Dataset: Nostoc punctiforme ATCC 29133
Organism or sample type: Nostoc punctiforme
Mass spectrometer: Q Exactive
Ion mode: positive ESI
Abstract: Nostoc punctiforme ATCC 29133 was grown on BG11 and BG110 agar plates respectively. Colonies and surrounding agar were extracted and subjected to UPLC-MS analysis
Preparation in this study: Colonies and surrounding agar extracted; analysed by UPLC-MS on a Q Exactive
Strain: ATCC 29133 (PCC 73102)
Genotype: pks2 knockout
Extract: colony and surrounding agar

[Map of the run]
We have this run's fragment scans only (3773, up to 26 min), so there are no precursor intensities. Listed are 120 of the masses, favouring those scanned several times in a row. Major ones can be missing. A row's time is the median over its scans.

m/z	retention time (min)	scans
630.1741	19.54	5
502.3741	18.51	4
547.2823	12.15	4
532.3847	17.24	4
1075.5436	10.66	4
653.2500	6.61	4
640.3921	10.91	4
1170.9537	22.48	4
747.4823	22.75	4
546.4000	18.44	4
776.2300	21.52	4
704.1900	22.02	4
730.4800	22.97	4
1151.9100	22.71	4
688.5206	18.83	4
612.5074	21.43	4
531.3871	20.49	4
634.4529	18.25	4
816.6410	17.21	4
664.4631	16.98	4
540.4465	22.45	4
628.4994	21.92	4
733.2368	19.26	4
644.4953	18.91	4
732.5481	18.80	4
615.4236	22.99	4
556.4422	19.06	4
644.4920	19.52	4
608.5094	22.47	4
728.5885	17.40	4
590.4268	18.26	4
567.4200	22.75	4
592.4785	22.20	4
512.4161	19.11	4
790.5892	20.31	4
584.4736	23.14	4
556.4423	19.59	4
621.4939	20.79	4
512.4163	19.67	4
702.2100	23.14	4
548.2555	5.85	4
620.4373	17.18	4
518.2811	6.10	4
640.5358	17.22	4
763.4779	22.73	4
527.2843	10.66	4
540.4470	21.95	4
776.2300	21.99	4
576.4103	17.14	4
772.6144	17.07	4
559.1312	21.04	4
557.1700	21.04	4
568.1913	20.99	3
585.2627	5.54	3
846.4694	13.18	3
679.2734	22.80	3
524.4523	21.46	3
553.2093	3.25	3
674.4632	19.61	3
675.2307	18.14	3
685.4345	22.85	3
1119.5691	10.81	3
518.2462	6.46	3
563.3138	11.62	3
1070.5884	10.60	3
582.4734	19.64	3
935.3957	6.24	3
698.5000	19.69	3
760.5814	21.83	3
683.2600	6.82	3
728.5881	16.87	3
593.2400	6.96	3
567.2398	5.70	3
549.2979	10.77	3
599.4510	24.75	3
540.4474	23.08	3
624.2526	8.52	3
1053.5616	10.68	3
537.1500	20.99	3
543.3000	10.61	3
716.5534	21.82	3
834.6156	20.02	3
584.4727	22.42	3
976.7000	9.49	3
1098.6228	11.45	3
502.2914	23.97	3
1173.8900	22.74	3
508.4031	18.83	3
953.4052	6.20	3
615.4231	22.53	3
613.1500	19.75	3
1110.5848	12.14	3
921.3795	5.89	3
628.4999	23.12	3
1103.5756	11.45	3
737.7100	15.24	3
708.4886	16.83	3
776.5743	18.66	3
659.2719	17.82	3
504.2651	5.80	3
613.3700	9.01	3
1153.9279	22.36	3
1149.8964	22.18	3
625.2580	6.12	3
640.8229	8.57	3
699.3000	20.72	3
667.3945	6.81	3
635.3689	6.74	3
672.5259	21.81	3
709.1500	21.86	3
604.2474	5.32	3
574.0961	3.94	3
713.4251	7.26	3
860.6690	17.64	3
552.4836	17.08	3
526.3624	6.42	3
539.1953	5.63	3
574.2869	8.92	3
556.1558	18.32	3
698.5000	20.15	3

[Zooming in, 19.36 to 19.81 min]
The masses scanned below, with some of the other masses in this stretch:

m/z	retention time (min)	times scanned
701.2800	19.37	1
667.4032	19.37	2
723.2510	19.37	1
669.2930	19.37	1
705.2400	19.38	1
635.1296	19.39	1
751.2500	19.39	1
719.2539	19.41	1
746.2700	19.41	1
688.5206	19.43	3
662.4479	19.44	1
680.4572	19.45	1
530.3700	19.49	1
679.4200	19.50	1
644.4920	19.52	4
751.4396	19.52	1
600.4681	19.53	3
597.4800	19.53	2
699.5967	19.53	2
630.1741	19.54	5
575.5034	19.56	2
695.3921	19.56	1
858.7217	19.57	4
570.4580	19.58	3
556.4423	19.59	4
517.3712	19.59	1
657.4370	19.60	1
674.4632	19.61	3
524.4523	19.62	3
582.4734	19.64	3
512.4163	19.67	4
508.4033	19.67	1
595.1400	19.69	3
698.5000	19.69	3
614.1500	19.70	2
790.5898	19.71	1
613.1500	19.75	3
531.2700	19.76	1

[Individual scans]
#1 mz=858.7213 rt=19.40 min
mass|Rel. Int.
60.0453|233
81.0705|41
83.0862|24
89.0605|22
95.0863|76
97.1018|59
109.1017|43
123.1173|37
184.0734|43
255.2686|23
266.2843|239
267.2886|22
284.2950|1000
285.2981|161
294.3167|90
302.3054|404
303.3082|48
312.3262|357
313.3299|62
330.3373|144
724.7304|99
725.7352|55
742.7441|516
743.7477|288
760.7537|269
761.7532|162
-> Small ions: 97.1018 C7H13+, 95.0863 C7H11+, 60.0453 C2H6NO+.

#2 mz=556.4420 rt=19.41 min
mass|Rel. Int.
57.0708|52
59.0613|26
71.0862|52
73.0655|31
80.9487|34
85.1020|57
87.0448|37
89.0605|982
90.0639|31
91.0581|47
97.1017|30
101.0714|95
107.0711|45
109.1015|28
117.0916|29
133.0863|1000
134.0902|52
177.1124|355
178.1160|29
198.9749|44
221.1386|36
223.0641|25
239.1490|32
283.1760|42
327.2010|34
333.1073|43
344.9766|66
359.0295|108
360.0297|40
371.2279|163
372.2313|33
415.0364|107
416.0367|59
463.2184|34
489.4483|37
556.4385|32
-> Ion C28H62NO9+, likely [M+NH4]+ of C28H58O9; structure open. Class: Organooxygen compounds.
Peak formulas, by exact mass:
  m/z 556.4385 C28H62NO9+ precursor
  m/z 371.2279 C16H35O9+
  m/z 283.1760 C12H27O7+
  m/z 177.1124 C8H17O4+
  m/z 133.0863 C6H13O3+
  m/z 107.0711 C4H11O3+
  m/z 89.0605 C4H9O2+
  m/z 85.1020 C6H13+
  m/z 71.0862 C5H11+
  m/z 57.0708 C4H9+
Structure candidates for C28H58O9 [M+NH4]+, most likely first:
  0.52 Octaethylene glycol monododecyl ether, CCCCCCCCCCCCOCCOCCOCCOCCOCCOCCOCCOCCO
  0.04 CCCCCCCCCCC(C)OCCOCCOCCOCCOCCOCCOCCOCCO (in silico)
  0.03 CCCCCCCCCC(CC)OCCOCCOCCOCCOCCOCCOCCOCCO (in silico)
  0.41 something else

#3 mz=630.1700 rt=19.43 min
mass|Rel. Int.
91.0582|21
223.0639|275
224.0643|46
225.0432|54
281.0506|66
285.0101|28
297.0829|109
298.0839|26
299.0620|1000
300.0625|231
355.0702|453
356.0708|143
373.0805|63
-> Likely siloxane background ion.

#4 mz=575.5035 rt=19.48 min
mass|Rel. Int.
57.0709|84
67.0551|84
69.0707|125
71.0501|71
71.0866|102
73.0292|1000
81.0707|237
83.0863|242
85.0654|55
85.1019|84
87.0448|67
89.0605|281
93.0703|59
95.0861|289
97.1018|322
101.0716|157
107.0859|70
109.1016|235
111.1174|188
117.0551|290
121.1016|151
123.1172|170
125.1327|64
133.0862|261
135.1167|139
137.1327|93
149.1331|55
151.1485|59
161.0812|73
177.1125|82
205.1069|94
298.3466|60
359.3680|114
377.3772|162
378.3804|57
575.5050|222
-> Ion formula probably C37H67O4+.
Peak formulas, by exact mass:
  m/z 575.5050 C37H67O4+ precursor
  m/z 377.3772 C26H49O+
  m/z 359.3680 C26H47+
  m/z 161.0812 C7H13O4+
  m/z 151.1485 C11H19+
  m/z 149.1331 C11H17+
  m/z 137.1327 C10H17+
  m/z 135.1167 C10H15+
  m/z 125.1327 C9H17+
  m/z 123.1172 C9H15+
  m/z 121.1016 C9H13+
  m/z 117.0551 C5H9O3+
  m/z 111.1174 C8H15+
  m/z 109.1016 C8H13+
  m/z 107.0859 C8H11+
  m/z 97.1018 C7H13+
  m/z 95.0861 C7H11+
  m/z 93.0703 C7H9+
  m/z 87.0448 C4H7O2+
  m/z 85.1019 C6H13+
  m/z 85.0654 C5H9O+
  m/z 83.0863 C6H11+
  m/z 81.0707 C6H9+
  m/z 73.0292 C3H5O2+
  m/z 71.0866 C5H11+
  m/z 71.0501 C4H7O+
  m/z 69.0707 C5H9+
  m/z 67.0551 C5H7+
  m/z 57.0709 C4H9+

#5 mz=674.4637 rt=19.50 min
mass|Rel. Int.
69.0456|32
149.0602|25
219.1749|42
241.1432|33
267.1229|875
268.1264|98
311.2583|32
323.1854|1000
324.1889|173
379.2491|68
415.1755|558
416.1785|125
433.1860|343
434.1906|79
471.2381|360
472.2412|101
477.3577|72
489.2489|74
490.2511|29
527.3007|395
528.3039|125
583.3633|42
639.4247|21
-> Likely CC(C)(C)c1cc(CCC(=O)OCC(CO)(CO)COC(=O)CCc2cc(C(C)(C)C)c(O)c(C(C)(C)C)c2)cc(C(C)(C)C)c1O (C39H60O8, [M+NH4]+).
Peak formulas, by exact mass:
  m/z 489.2489 C27H37O8+
  m/z 477.3577 C29H49O5+
  m/z 433.1860 C23H29O8+
  m/z 379.2491 C22H35O5+
  m/z 323.1854 C18H27O5+
  m/z 267.1229 C14H19O5+
  m/z 219.1749 C15H23O+
Structure candidates for C39H60O8 [M+NH4]+, most likely first:
  0.78 CC(C)(C)c1cc(CCC(=O)OCC(CO)(CO)COC(=O)CCc2cc(C(C)(C)C)c(O)c(C(C)(C)C)c2)cc(C(C)(C)C)c1O
  0.22 something else

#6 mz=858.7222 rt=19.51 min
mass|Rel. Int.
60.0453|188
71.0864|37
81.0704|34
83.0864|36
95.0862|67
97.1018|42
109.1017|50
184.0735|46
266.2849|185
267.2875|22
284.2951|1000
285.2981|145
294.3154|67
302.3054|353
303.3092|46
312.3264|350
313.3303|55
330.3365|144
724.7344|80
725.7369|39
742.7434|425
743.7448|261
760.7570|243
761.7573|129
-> Small ions: 95.0862 C7H11+, 60.0453 C2H6NO+.

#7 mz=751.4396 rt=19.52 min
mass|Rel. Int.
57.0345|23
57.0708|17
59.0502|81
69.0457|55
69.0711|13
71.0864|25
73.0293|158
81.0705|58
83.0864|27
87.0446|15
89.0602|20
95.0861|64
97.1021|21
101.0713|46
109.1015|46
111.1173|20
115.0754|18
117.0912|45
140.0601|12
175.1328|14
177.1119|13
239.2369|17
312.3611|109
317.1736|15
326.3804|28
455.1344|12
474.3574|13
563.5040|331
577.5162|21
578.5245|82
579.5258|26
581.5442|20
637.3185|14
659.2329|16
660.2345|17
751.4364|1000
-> Small ions: 111.1173 C8H15+, 109.1015 C8H13+, 101.0713 C4H9N2O+, 97.1021 C7H13+, 95.0861 C7H11+, 89.0602 C4H9O2+, 83.0864 C6H11+, 81.0705 C6H9+, 73.0293 C3H5O2+, 71.0864 C5H11+, 69.0457 C3H5N2+, 59.0502 C3H7O+, 57.0708 C4H9+, 57.0345 C3H5O+.

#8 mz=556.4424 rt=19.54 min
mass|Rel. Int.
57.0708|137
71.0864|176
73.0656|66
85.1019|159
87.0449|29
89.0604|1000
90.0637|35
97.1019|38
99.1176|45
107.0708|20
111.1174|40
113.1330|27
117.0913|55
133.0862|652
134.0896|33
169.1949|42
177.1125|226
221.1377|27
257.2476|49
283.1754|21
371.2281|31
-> Tentatively Octaethylene glycol monododecyl ether, CCCCCCCCCCCCOCCOCCOCCOCCOCCOCCOCCOCCO or a related isomer (C28H58O9, [M+NH4]+). Class: Organooxygen compounds.
Peak formulas, by exact mass:
  m/z 257.2476 C16H33O2+
  m/z 177.1125 C8H17O4+
  m/z 169.1949 C12H25+
  m/z 133.0862 C6H13O3+
  m/z 117.0913 C6H13O2+
  m/z 99.1176 C7H15+
  m/z 89.0604 C4H9O2+
  m/z 85.1019 C6H13+
  m/z 73.0656 C4H9O+
  m/z 71.0864 C5H11+
  m/z 57.0708 C4H9+

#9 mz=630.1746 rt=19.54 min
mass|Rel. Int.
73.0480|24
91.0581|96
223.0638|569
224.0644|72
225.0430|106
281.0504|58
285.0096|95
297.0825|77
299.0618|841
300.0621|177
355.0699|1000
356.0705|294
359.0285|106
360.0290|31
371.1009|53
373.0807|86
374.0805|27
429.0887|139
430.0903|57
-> Likely siloxane background ion.

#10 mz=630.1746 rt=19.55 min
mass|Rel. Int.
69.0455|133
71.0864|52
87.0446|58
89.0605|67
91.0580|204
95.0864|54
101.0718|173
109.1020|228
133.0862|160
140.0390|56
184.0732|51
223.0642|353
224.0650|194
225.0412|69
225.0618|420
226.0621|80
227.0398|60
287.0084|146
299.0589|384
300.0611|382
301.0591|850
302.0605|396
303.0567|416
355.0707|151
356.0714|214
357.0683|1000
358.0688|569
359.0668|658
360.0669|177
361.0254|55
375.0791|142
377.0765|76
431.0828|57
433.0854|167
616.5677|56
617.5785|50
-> Likely siloxane background ion. This scan alone may not settle the call.

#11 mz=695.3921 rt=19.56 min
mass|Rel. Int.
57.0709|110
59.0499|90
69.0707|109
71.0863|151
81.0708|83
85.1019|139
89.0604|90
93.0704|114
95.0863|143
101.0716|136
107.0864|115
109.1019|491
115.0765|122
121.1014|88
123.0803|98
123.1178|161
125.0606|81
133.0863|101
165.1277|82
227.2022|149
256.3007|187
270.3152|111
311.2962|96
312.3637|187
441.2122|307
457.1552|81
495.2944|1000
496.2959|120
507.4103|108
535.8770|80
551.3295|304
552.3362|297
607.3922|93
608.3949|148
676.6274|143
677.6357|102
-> Elutes with scan 5, and the two masses fit one molecule, C39H60O8, as [M+NH4]+ there and [M+K]+ here. Tentatively CC(C)(C)c1cc(CCC(=O)OCC(CO)(CO)COC(=O)CCc2cc(C(C)(C)C)c(O)c(C(C)(C)C)c2)cc(C(C)(C)C)c1O (C39H60O8, [M+K]+). This ion alone may not settle the call.
Peak formulas, by exact mass:
  m/z 552.3362 C36H49KO2+•
  m/z 551.3295 C36H48KO2+
  m/z 507.4103 C31H55O5+
  m/z 495.2944 C27H43O8+
  m/z 311.2962 C20H39O2+
  m/z 227.2022 C14H27O2+
  m/z 165.1277 C11H17O+
  m/z 125.0606 C7H9O2+
  m/z 123.1178 C9H15+
  m/z 123.0803 C8H11O+
  m/z 121.1014 C9H13+
  m/z 115.0765 C6H11O2+
  m/z 109.1019 C8H13+
  m/z 107.0864 C8H11+
  m/z 95.0863 C7H11+
  m/z 93.0704 C7H9+
  m/z 85.1019 C6H13+
  m/z 81.0708 C6H9+
  m/z 71.0863 C5H11+
  m/z 69.0707 C5H9+
  m/z 59.0499 C3H7O+
  m/z 57.0709 C4H9+

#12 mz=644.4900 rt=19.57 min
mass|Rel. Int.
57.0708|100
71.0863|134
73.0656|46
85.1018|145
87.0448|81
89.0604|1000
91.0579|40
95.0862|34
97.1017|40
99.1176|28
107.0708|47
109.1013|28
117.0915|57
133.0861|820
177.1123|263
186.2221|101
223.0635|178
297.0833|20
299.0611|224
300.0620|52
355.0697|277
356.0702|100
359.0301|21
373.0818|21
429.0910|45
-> Ion C32H70NO11+, likely [M+NH4]+ of C32H66O11; structure open. Class: Organooxygen compounds. This scan alone may not settle the call.
Peak formulas, by exact mass:
  m/z 186.2221 C12H28N+
  m/z 177.1123 C8H17O4+
  m/z 133.0861 C6H13O3+
  m/z 117.0915 C6H13O2+
  m/z 107.0708 C4H11O3+
  m/z 89.0604 C4H9O2+
  m/z 87.0448 C4H7O2+
  m/z 85.1018 C6H13+
  m/z 73.0656 C4H9O+
  m/z 71.0863 C5H11+
  m/z 57.0708 C4H9+
Structure candidates for C32H66O11 [M+NH4]+, most likely first:
  0.38 CCCCCCCCCCCCOCCOCCOCCOCCOCCOCCOCCOCCOCCOCCO
  0.62 something else

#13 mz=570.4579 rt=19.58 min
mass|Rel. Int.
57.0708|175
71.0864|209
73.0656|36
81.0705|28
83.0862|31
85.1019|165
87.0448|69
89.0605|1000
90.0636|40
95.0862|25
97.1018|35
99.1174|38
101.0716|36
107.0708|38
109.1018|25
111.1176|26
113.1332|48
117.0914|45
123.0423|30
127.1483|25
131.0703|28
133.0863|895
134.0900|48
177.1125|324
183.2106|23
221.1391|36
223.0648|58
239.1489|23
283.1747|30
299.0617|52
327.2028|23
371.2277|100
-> Tentatively CCCCCCCCCCCCCOCCOCCOCCOCCOCCOCCOCCOCCO or a related isomer (C29H60O9, [M+NH4]+). Class: Organooxygen compounds.
Peak formulas, by exact mass:
  m/z 371.2277 C16H35O9+
  m/z 177.1125 C8H17O4+
  m/z 133.0863 C6H13O3+
  m/z 117.0914 C6H13O2+
  m/z 113.1332 C8H17+
  m/z 89.0605 C4H9O2+
  m/z 87.0448 C4H7O2+
  m/z 85.1019 C6H13+
  m/z 71.0864 C5H11+
  m/z 57.0708 C4H9+
Structure candidates for C29H60O9 [M+NH4]+, most likely first:
  0.41 CCCCCCCCCCCCCOCCOCCOCCOCCOCCOCCOCCOCCO
  0.10 CC(C)CCCCCCCCCCOCCOCCOCCOCCOCCOCCOCCOCCO
  0.49 something else

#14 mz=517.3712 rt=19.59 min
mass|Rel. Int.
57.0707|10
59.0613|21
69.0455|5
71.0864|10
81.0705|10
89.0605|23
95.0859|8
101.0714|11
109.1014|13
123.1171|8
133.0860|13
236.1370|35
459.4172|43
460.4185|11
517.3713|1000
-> Ion formula C26H54NaO8+; adduct and structure open. This ion alone may not settle the call.

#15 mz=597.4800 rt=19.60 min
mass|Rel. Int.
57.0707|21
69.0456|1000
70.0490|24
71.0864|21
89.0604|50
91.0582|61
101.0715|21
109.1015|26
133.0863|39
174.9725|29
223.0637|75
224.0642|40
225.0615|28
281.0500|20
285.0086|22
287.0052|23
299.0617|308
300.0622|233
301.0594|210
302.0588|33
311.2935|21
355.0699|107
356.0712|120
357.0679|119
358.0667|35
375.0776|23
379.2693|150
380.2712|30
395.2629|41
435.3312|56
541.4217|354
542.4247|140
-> Precursor loses C4H8 to 541.4217. Small ions: 89.0604 C4H9O2+, 69.0456 C3H5N2+.

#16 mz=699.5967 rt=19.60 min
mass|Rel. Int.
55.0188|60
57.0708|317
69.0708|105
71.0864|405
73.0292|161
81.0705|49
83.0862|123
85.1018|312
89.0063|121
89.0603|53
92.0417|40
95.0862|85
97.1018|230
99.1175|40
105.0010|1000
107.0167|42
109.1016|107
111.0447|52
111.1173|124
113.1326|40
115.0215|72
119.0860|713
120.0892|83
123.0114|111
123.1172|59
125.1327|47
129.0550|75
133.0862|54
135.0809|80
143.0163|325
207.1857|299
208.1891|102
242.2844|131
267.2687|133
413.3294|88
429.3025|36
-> Ion formula probably C42H83O5S+.
Peak formulas, by exact mass:
  m/z 413.3294 C24H45O5+
  m/z 267.2687 C18H35O+
  m/z 143.0163 C6H7O2S+
  m/z 135.0809 C9H11O+
  m/z 129.0550 C6H9O3+
  m/z 125.1327 C9H17+
  m/z 123.1172 C9H15+
  m/z 123.0114 C3H7O3S+
  m/z 119.0860 C9H11+
  m/z 115.0215 C5H7OS+
  m/z 113.1326 C8H17+
  m/z 111.1173 C8H15+
  m/z 111.0447 C6H7O2+
  m/z 109.1016 C8H13+
  m/z 107.0167 C3H7O2S+
  m/z 105.0010 C3H5O2S+
  m/z 99.1175 C7H15+
  m/z 97.1018 C7H13+
  m/z 95.0862 C7H11+
  m/z 89.0063 C3H5OS+
  m/z 85.1018 C6H13+
  m/z 83.0862 C6H11+
  m/z 81.0705 C6H9+
  m/z 73.0292 C3H5O2+
  m/z 71.0864 C5H11+
  m/z 69.0708 C5H9+
  m/z 57.0708 C4H9+
  m/z 55.0188 C3H3O+

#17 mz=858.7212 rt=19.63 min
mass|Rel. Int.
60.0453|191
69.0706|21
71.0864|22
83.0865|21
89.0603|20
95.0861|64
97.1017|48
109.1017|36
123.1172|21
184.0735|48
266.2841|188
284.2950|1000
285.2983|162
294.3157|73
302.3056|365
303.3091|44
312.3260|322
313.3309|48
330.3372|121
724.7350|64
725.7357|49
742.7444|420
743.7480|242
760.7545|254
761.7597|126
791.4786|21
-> Small ions: 95.0861 C7H11+, 60.0453 C2H6NO+.

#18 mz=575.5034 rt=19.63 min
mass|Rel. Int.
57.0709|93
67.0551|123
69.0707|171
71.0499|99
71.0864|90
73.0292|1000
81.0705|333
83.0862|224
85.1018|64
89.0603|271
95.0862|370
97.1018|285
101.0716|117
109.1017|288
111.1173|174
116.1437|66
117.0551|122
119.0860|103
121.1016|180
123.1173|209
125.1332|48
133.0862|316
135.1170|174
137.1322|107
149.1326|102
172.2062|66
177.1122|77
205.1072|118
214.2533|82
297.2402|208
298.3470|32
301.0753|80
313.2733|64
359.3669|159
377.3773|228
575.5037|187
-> Ion formula probably C37H67O4+.
Peak formulas, by exact mass:
  m/z 575.5037 C37H67O4+ precursor
  m/z 377.3773 C26H49O+
  m/z 359.3669 C26H47+
  m/z 313.2733 C19H37O3+
  m/z 149.1326 C11H17+
  m/z 137.1322 C10H17+
  m/z 135.1170 C10H15+
  m/z 125.1332 C9H17+
  m/z 123.1173 C9H15+
  m/z 121.1016 C9H13+
  m/z 119.0860 C9H11+
  m/z 117.0551 C5H9O3+
  m/z 111.1173 C8H15+
  m/z 109.1017 C8H13+
  m/z 97.1018 C7H13+
  m/z 95.0862 C7H11+
  m/z 85.1018 C6H13+
  m/z 83.0862 C6H11+
  m/z 81.0705 C6H9+
  m/z 73.0292 C3H5O2+
  m/z 71.0864 C5H11+
  m/z 71.0499 C4H7O+
  m/z 69.0707 C5H9+
  m/z 67.0551 C5H7+
  m/z 57.0709 C4H9+

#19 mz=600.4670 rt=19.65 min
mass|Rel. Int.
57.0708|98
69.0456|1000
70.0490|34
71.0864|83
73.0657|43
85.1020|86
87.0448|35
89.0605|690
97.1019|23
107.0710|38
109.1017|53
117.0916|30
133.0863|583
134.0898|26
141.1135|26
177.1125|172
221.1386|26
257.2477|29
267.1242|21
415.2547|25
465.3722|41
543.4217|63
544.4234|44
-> Ion formula probably C30H66NO10+. The call may need more than this one scan.
Peak formulas, by exact mass:
  m/z 177.1125 C8H17O4+
  m/z 133.0863 C6H13O3+
  m/z 109.1017 C8H13+
  m/z 89.0605 C4H9O2+
  m/z 85.1020 C6H13+
  m/z 73.0657 C4H9O+
  m/z 71.0864 C5H11+
  m/z 57.0708 C4H9+
Structure candidates for C30H62O10 [M+NH4]+, most likely first:
  0.48 Polidocanol, CCCCCCCCCCCCOCCOCCOCCOCCOCCOCCOCCOCCOCCO
  0.52 something else

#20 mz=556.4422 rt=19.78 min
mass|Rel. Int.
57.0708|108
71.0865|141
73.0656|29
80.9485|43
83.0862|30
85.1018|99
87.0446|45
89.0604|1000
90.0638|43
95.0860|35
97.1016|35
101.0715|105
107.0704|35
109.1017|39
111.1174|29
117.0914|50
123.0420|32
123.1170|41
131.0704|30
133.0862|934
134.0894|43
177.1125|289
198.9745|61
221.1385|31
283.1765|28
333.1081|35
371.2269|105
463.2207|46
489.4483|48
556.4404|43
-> Tentatively Octaethylene glycol monododecyl ether, CCCCCCCCCCCCOCCOCCOCCOCCOCCOCCOCCOCCO or a related isomer (C28H58O9, [M+NH4]+). Class: Organooxygen compounds.
Peak formulas, by exact mass:
  m/z 556.4404 C28H62NO9+ precursor
  m/z 371.2269 C16H35O9+
  m/z 177.1125 C8H17O4+
  m/z 133.0862 C6H13O3+
  m/z 123.1170 C9H15+
  m/z 117.0914 C6H13O2+
  m/z 89.0604 C4H9O2+
  m/z 87.0446 C4H7O2+
  m/z 85.1018 C6H13+
  m/z 71.0865 C5H11+
  m/z 57.0708 C4H9+

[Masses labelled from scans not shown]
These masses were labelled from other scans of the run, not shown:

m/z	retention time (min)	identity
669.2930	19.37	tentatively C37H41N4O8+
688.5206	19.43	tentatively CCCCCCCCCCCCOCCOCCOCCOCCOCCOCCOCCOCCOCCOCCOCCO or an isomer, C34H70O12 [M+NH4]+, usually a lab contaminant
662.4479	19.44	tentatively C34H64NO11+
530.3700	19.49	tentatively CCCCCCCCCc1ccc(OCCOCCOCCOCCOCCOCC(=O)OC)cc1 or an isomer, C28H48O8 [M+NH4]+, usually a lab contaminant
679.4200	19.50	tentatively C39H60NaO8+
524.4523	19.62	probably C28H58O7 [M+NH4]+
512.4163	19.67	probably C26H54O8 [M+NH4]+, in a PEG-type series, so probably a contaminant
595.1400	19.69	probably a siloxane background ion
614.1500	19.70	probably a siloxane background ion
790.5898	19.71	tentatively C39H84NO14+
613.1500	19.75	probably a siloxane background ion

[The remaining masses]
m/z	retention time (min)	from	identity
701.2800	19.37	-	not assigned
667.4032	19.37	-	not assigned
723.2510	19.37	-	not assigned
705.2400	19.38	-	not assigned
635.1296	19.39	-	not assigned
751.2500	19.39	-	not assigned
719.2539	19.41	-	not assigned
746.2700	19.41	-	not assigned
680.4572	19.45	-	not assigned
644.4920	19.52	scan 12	probably C32H66O11 [M+NH4]+, in a PEG-type series, so probably a contaminant
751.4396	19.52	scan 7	not assigned
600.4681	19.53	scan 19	tentatively C30H66NO10+, in a PEG-type series, so probably a contaminant
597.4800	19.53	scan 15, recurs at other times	not assigned (perhaps background, or a peak's tail)
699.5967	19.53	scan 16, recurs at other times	tentatively C42H83O5S+ (perhaps background, or a peak's tail)
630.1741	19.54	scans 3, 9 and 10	probably a siloxane background ion
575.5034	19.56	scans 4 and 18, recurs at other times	tentatively C37H67O4+ (perhaps background, or a peak's tail)
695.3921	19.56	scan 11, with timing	probably [M+K]+ of the molecule that gives 674.4632 (C39H60O8), usually a lab contaminant
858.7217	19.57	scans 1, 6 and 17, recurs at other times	not assigned (perhaps background, or a peak's tail)
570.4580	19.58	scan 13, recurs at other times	tentatively CCCCCCCCCCCCCOCCOCCOCCOCCOCCOCCOCCOCCO or an isomer, C29H60O9 [M+NH4]+, usually a lab contaminant (perhaps background, or a peak's tail)
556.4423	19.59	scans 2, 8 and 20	tentatively Octaethylene glycol monododecyl ether or an isomer, C28H58O9 [M+NH4]+, usually a lab contaminant
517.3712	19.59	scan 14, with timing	probably [M+Na]+ of the molecule that gives 512.4163 (C26H54O8), in a PEG-type series, so probably a contaminant
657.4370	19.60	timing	probably [M+H]+ of the molecule that gives 674.4632 (C39H60O8), usually a lab contaminant
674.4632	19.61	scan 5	likely CC(C)(C)c1cc(CCC(=O)OCC(CO)(CO)COC(=O)CCc2cc(C(C)(C)C)c(O)c(C(C)(C)C)c2)cc(C(C)(C)C)c1O, C39H60O8 [M+NH4]+, usually a lab contaminant
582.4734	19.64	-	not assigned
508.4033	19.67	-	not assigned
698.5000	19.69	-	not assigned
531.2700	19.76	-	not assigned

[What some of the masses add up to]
- At 19.61 min, 3 masses probably come from one molecule, likely CC(C)(C)c1cc(CCC(=O)OCC(CO)(CO)COC(=O)CCc2cc(C(C)(C)C)c(O)c(C(C)(C)C)c2)cc(C(C)(C)C)c1O (C39H60O8), usually a lab contaminant: 674.4632 [M+NH4]+, 657.4370 [M+H]+ and 695.3921 [M+K]+.
- At 19.67 min, 2 masses probably come from one molecule, C26H54O8, in a PEG-type series, so probably a contaminant: 512.4163 [M+NH4]+ and 517.3712 [M+Na]+.